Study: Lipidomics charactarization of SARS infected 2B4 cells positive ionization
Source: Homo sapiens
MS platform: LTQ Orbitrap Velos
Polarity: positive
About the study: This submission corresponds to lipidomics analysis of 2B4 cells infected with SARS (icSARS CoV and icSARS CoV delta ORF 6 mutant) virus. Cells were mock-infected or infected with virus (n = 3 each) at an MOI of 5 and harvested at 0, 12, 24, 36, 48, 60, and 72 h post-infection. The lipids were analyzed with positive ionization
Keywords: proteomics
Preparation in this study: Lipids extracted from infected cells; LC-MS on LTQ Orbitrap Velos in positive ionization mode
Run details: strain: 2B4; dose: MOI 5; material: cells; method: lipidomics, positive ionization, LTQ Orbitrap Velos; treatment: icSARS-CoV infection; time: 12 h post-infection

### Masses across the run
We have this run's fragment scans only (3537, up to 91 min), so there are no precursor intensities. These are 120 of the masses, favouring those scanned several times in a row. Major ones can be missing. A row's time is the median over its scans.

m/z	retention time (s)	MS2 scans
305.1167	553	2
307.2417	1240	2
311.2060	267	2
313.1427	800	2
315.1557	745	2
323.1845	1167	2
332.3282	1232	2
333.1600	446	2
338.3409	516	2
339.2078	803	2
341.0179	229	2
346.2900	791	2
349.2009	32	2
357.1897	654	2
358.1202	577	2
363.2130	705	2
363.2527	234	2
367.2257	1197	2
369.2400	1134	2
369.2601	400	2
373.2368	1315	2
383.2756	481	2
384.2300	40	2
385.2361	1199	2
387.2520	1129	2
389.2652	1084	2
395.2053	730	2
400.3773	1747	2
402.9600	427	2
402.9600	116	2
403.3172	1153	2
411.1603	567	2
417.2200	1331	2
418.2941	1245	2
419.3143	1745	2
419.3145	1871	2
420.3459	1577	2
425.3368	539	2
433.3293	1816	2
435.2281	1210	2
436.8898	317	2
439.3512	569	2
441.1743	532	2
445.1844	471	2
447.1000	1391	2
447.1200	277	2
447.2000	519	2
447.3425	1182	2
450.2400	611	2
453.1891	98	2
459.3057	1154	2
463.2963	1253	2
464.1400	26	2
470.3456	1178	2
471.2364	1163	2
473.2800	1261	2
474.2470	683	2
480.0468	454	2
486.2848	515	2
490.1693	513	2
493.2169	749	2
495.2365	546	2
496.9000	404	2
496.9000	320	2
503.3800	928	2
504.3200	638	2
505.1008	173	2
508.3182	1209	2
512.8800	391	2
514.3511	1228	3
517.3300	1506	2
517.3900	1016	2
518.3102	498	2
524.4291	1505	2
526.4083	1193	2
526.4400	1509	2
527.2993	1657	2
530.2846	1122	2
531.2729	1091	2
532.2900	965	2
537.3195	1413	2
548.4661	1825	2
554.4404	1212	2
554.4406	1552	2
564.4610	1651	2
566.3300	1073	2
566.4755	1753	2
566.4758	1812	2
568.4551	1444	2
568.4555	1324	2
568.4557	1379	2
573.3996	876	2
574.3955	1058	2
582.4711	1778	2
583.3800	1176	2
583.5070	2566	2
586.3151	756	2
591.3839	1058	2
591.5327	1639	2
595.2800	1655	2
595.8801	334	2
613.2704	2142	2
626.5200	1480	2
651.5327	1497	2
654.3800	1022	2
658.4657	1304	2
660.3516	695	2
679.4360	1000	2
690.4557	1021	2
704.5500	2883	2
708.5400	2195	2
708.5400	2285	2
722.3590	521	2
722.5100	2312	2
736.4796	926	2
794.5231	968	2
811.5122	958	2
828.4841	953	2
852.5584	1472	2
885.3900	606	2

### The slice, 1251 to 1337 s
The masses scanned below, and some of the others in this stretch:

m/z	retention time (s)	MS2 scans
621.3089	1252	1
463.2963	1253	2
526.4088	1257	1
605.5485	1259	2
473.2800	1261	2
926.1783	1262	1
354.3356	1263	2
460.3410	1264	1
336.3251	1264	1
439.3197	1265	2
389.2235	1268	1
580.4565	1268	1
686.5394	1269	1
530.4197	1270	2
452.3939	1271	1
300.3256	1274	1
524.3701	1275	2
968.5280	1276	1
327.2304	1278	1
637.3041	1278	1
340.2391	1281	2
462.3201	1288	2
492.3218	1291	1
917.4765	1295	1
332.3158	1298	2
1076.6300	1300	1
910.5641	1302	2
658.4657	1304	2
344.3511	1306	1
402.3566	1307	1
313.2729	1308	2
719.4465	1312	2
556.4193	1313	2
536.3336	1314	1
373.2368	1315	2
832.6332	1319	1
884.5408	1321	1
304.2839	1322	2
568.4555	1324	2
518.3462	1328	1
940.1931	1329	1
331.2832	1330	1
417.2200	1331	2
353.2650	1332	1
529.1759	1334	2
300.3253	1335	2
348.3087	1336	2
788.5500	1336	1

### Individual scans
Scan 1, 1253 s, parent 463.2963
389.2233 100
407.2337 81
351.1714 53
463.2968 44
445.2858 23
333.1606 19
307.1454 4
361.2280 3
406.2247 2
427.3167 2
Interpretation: Losses from the precursor: H2O to 445.2858, C4H8 to 407.2337. Formula candidates: C27H44O4P+, score 0.49; C29H39N2O3+, score 0.26. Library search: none.

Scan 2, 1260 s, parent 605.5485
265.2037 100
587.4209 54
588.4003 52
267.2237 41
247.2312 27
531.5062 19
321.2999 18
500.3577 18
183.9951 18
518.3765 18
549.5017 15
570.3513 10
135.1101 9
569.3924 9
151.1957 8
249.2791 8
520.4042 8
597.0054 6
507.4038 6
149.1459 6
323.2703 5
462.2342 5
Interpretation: The ion is C39H73O4+. This scan alone may not settle the call. Some main peaks are unassigned, so the spectrum may be mixed.

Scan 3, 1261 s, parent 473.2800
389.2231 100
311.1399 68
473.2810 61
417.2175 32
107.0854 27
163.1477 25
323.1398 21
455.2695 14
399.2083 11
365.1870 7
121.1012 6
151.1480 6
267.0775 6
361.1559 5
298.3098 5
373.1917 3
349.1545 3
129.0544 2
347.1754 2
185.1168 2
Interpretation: Losses from the precursor: H2O to 455.2695, C4H8 to 417.2175. By mass alone: 163.1477 C12H19+, 151.1480 C11H19+, 121.1012 C9H13+, 107.0854 C8H11+. Formula candidates: C28H42O4P+, score 0.49; C30H37N2O3+, score 0.17. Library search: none.

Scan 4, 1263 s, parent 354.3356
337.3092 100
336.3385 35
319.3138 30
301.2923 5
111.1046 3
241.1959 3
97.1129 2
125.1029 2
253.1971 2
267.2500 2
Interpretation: The ion is C22H44NO2+.
Fragment ions:
m/z 337.3092 C22H41O2+

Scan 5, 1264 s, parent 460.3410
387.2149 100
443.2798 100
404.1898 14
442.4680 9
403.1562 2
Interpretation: Tentative composition C28H46NO4+. This scan alone may not settle the call. Some main peaks are unassigned, so the spectrum may be mixed.

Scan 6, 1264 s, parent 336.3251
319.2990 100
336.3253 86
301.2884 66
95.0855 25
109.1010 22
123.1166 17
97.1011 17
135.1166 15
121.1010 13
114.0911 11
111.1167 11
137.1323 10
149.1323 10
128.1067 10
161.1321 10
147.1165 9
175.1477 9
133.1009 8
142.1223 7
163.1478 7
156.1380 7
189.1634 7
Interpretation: A weak lead: FA 22:2 amide, C22H41NO, [M+H]+.
Fragment ions:
m/z 95.0855 C7H11+
m/z 97.1011 C7H13+
m/z 109.1010 C8H13+
m/z 111.1167 C8H15+
m/z 114.0911 C6H12NO+
m/z 121.1010 C9H13+
m/z 123.1166 C9H15+
m/z 128.1067 C7H14NO+
m/z 133.1009 C10H13+
m/z 135.1166 C10H15+
m/z 137.1323 C10H17+
m/z 142.1223 C8H16NO+
m/z 147.1165 C11H15+
m/z 149.1323 C11H17+
m/z 156.1380 C9H18NO+
m/z 161.1321 C12H17+
m/z 163.1478 C12H19+
m/z 175.1477 C13H19+
m/z 301.2884 C22H37+
m/z 319.2990 C22H39O+
m/z 336.3253 C22H42NO+ precursor

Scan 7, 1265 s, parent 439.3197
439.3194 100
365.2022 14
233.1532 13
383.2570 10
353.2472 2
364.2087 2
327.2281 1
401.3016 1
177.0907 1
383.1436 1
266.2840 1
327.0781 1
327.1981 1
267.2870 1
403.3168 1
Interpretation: Likely formula C29H42O3 ([M+H]+, ion C29H43O3+).
Candidates for C29H42O3 [M+H]+, with the chance of each:
bis(3,5-ditert-butyl-4-hydroxyphenyl)methanone, CC(C)(C)c1cc(C(=O)c2cc(C(C)(C)C)c(O)c(C(C)(C)C)c2)cc(C(C)(C)C)c1O (0.24)
(2,4-ditert-butylphenyl) 3,5-ditert-butyl-4-hydroxybenzoate, CC(C)(C)c1ccc(OC(=O)c2cc(C(C)(C)C)c(O)c(C(C)(C)C)c2)c(C(C)(C)C)c1 (0.17)
bis(2,5-ditert-butyl-4-hydroxyphenyl)methanone, CC(C)(C)c1cc(C(=O)c2cc(C(C)(C)C)c(O)cc2C(C)(C)C)c(C(C)(C)C)cc1O (0.05)
bis(2,6-ditert-butyl-4-hydroxyphenyl)methanone, CC(C)(C)c1cc(O)cc(C(C)(C)C)c1C(=O)c1c(C(C)(C)C)cc(O)cc1C(C)(C)C (0.03)
bis(2,3-ditert-butyl-4-hydroxyphenyl)methanone, CC(C)(C)c1c(O)ccc(C(=O)c2ccc(O)c(C(C)(C)C)c2C(C)(C)C)c1C(C)(C)C (0.03)
not listed (0.48)
Fragment ions:
m/z 177.0907 C11H13O2+
m/z 233.1532 C15H21O2+
m/z 353.2472 C24H33O2+
m/z 383.2570 C25H35O3+
m/z 401.3016 C26H41O3+
m/z 439.3194 C29H43O3+ precursor

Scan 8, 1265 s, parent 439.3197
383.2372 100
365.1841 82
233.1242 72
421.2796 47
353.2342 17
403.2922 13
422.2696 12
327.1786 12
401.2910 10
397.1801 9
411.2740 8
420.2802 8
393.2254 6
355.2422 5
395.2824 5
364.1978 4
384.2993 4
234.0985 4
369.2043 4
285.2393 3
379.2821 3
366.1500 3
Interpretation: The ion is C29H43O3+. This scan alone may not settle the call. Some main peaks are unassigned, so the spectrum may be mixed.

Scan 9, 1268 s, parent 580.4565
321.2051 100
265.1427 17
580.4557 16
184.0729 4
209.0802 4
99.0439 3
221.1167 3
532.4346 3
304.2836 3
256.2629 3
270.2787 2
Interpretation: Formula candidates: C34H62NO6+, score 0.74. If C34H62NO6+: assigned ions: 321.2051 C19H29O4+, 265.1427 C15H21O4+. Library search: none.

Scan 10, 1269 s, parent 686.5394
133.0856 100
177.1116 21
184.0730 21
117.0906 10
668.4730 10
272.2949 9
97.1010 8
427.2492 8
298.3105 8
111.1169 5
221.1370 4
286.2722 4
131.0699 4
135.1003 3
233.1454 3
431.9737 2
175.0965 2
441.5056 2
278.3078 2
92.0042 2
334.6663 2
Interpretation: Likely formula C35H72O11 ([M+NH4]+, ion C35H76NO11+). Class: Organooxygen compounds.
Candidates for C35H72O11 [M+NH4]+, with the chance of each:
CCCCCCCCCCCCCCCOCCOCCOCCOCCOCCOCCOCCOCCOCCOCCO (0.49)
not listed (0.51)
Fragment ions:
m/z 97.1010 C7H13+
m/z 111.1169 C8H15+
m/z 117.0906 C6H13O2+
m/z 133.0856 C6H13O3+
m/z 177.1116 C8H17O4+
m/z 221.1370 C10H21O5+
m/z 272.2949 C17H38NO+
m/z 286.2722 C17H36NO2+
m/z 298.3105 C19H40NO+

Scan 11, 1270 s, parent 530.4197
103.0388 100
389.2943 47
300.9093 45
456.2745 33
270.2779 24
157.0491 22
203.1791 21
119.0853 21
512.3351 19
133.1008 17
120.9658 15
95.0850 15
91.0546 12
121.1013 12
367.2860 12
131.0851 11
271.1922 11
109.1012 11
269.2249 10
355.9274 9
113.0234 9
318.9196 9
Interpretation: Tentative composition C33H56NO4+.
Fragment ions:
m/z 91.0546 C7H7+
m/z 95.0850 C7H11+
m/z 103.0388 C4H7O3+
m/z 109.1012 C8H13+
m/z 113.0234 C5H5O3+
m/z 119.0853 C9H11+
m/z 121.1013 C9H13+
m/z 131.0851 C10H11+
m/z 133.1008 C10H13+
m/z 157.0491 C7H9O4+
m/z 203.1791 C15H23+
m/z 269.2249 C20H29+
m/z 270.2779 C17H36NO+
m/z 271.1922 C18H25NO+•
m/z 389.2943 C24H39NO3+•

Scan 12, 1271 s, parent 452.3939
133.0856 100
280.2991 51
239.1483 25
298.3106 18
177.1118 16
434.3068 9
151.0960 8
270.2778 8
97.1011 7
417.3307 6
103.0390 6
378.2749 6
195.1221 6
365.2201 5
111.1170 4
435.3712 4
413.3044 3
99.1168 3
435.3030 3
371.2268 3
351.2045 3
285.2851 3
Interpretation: Tentatively CCCCCCCCCCCCCCOCCOCCOCCOCCOCCO or a related isomer (C24H50O6, [M+NH4]+). Class: Organooxygen compounds.
Fragment ions:
m/z 97.1011 C7H13+
m/z 103.0390 C4H7O3+
m/z 111.1170 C8H15+
m/z 151.0960 C6H15O4+
m/z 195.1221 C8H19O5+
m/z 239.1483 C10H23O6+

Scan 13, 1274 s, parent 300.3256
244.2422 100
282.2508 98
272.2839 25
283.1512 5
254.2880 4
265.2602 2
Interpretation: Tentative composition C19H42NO+. Some main peaks are unassigned, so the spectrum may be mixed.

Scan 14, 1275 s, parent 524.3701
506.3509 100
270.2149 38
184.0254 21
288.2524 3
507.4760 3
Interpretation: Tentative composition C26H55NO7P+. Some main peaks are unassigned, so the spectrum may be mixed.

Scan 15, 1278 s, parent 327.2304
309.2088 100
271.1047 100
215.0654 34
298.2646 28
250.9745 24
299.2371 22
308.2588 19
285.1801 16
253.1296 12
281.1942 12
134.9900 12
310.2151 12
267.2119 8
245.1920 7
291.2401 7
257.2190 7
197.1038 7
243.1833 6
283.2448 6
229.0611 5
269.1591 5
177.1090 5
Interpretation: Tentative composition C22H31O2+. Some main peaks are unassigned, so the spectrum may be mixed.

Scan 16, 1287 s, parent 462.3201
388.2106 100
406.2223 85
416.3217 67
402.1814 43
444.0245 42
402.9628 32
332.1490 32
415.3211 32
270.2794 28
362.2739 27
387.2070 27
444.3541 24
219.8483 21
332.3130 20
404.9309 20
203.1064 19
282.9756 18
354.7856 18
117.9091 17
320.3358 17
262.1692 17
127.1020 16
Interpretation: Tentative composition C27H44NO5+. This scan alone may not settle the call.

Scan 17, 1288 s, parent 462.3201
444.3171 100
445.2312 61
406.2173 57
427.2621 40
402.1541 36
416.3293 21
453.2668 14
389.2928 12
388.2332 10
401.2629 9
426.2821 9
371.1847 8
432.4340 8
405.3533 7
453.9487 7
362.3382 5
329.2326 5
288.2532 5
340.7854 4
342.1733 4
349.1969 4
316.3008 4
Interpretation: Tentative composition C27H44NO5+. Some main peaks are unassigned, so the spectrum may be mixed.

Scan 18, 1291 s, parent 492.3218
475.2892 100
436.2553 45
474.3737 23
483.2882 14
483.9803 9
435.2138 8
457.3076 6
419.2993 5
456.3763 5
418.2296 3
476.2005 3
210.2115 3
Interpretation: Tentative composition C28H47NO4P+. Another ion of the same compound would help confirm this.

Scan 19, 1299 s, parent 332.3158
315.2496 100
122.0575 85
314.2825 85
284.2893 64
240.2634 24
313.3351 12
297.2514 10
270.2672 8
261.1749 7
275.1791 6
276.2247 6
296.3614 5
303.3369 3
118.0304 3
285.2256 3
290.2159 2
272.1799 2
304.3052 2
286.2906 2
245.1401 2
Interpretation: Tentative composition C19H42NO3+. This scan alone may not settle the call.

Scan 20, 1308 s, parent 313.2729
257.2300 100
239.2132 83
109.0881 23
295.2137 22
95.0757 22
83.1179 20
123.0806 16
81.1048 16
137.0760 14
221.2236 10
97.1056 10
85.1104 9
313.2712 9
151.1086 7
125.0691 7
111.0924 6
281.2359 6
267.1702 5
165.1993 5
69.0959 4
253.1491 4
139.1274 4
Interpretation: Tentative composition C19H37O3+. This scan alone may not settle the call. Some main peaks are unassigned, so the spectrum may be mixed.

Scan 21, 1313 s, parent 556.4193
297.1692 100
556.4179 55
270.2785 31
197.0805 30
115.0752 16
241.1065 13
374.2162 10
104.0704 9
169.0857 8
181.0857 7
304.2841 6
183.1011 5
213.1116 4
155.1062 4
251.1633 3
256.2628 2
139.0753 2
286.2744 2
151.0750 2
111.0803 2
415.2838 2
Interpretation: Tentative composition C31H58NO7+.
Fragment ions:
m/z 104.0704 C4H10NO2+
m/z 115.0752 C6H11O2+
m/z 155.1062 C9H15O2+
m/z 169.0857 C9H13O3+
m/z 181.0857 C10H13O3+
m/z 183.1011 C10H15O3+
m/z 197.0805 C10H13O4+
m/z 213.1116 C11H17O4+
m/z 241.1065 C12H17O5+
m/z 270.2785 C17H36NO+
m/z 297.1692 C16H25O5+
m/z 304.2841 C17H38NO3+
m/z 374.2162 C18H32NO7+
m/z 556.4179 C31H58NO7+ precursor

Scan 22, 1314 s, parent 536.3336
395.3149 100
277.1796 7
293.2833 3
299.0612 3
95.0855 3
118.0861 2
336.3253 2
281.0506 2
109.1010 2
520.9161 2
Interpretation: The ion is C26H51NO8P+. Class: Glycerophospholipids.
Fragment ions:
m/z 277.1796 C17H25O3+
m/z 395.3149 C24H43O4+

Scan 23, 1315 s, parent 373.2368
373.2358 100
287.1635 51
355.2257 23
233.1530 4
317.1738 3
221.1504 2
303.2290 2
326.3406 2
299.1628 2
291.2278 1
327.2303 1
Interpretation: The ion is C23H33O4+.
Fragment ions:
m/z 233.1530 C15H21O2+
m/z 287.1635 C18H23O3+
m/z 317.1738 C19H25O4+
m/z 355.2257 C23H31O3+
m/z 373.2358 C23H33O4+ precursor

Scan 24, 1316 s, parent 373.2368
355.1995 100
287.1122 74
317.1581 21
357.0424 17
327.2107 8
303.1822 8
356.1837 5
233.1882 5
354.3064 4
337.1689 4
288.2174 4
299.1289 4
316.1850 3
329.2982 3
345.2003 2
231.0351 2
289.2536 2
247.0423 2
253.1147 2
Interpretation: The ion is C23H33O4+. This scan alone may not settle the call. Some main peaks are unassigned, so the spectrum may be mixed.

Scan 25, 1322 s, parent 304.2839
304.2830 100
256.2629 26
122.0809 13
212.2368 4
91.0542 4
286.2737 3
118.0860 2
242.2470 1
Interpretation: Tentatively N,N-bis(2-hydroxyethyl)tridecan-1-amine oxide, CCCCCCCCCCCCC[N+]([O-])(CCO)CCO or a related isomer (C17H37NO3, [M+H]+). Class: Organonitrogen compounds.
Candidates for C17H37NO3 [M+H]+, with the chance of each:
N,N-bis(2-hydroxyethyl)tridecan-1-amine oxide, CCCCCCCCCCCCC[N+]([O-])(CCO)CCO (0.39)
not listed (0.61)
Fragment ions:
m/z 91.0542 C7H7+
m/z 118.0860 C5H12NO2+
m/z 122.0809 C4H12NO3+
m/z 212.2368 C14H30N+
m/z 256.2629 C16H34NO+
m/z 286.2737 C17H36NO2+
m/z 304.2830 C17H38NO3+ precursor

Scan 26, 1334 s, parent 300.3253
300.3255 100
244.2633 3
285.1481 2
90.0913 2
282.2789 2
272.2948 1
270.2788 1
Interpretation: The ion is C19H42NO+.
Fragment ions:
m/z 90.0913 C4H12NO+
m/z 244.2633 C15H34NO+
m/z 270.2788 C17H36NO+
m/z 272.2948 C17H38NO+
m/z 300.3255 C19H42NO+ precursor

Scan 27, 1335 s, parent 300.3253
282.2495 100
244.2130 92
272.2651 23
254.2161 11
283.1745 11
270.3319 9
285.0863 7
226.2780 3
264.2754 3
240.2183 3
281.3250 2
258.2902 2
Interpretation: The ion is C19H42NO+. This scan alone may not settle the call. Some main peaks are unassigned, so the spectrum may be mixed.

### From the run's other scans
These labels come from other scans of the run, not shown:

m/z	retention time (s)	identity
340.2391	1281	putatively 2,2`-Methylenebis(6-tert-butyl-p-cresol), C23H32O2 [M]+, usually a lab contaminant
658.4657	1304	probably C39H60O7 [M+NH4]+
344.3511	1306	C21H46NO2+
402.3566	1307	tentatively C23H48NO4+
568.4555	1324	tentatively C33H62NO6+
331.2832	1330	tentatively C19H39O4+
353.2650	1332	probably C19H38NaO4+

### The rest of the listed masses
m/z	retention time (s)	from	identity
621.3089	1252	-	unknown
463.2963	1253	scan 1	unknown
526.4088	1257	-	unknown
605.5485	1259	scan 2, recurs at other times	probably C39H73O4+ (the spectrum may be mixed) (perhaps background, or a peak's tail)
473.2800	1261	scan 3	unknown
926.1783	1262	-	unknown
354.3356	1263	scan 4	C22H44NO2+
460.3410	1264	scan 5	tentatively C28H46NO4+ (the spectrum may be mixed)
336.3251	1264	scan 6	tentatively FA 22:2 amide, C22H41NO [M+H]+, usually a lab contaminant
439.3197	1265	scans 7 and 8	probably C29H42O3 [M+H]+
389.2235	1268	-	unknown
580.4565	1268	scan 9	unknown
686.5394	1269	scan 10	probably C35H72O11 [M+NH4]+
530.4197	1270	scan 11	tentatively C33H56NO4+
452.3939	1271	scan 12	tentatively CCCCCCCCCCCCCCOCCOCCOCCOCCOCCO or an isomer, C24H50O6 [M+NH4]+, usually a lab contaminant
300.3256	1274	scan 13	tentatively C19H42NO+ (the spectrum may be mixed)
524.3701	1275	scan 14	tentatively C26H55NO7P+ (the spectrum may be mixed)
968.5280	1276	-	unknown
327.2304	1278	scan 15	tentatively C22H31O2+ (the spectrum may be mixed)
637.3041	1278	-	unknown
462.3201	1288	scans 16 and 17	tentatively C27H44NO5+
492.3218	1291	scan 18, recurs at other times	tentatively C28H47NO4P+ (perhaps background, or a peak's tail)
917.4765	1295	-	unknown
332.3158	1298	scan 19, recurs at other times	tentatively C19H42NO3+ (perhaps background, or a peak's tail)
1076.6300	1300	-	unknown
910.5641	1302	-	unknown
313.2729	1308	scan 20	tentatively C19H37O3+ (the spectrum may be mixed)
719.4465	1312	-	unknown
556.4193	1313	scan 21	tentatively C31H58NO7+
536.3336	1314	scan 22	C26H51NO8P+
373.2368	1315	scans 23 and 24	C23H33O4+
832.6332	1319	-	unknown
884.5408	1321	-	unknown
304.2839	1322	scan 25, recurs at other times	tentatively N,N-bis(2-hydroxyethyl)tridecan-1-amine oxide or an isomer, C17H37NO3 [M+H]+, usually a lab contaminant (perhaps background, or a peak's tail)
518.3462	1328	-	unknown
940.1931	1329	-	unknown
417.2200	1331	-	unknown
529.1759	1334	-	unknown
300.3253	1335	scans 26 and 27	C19H42NO+
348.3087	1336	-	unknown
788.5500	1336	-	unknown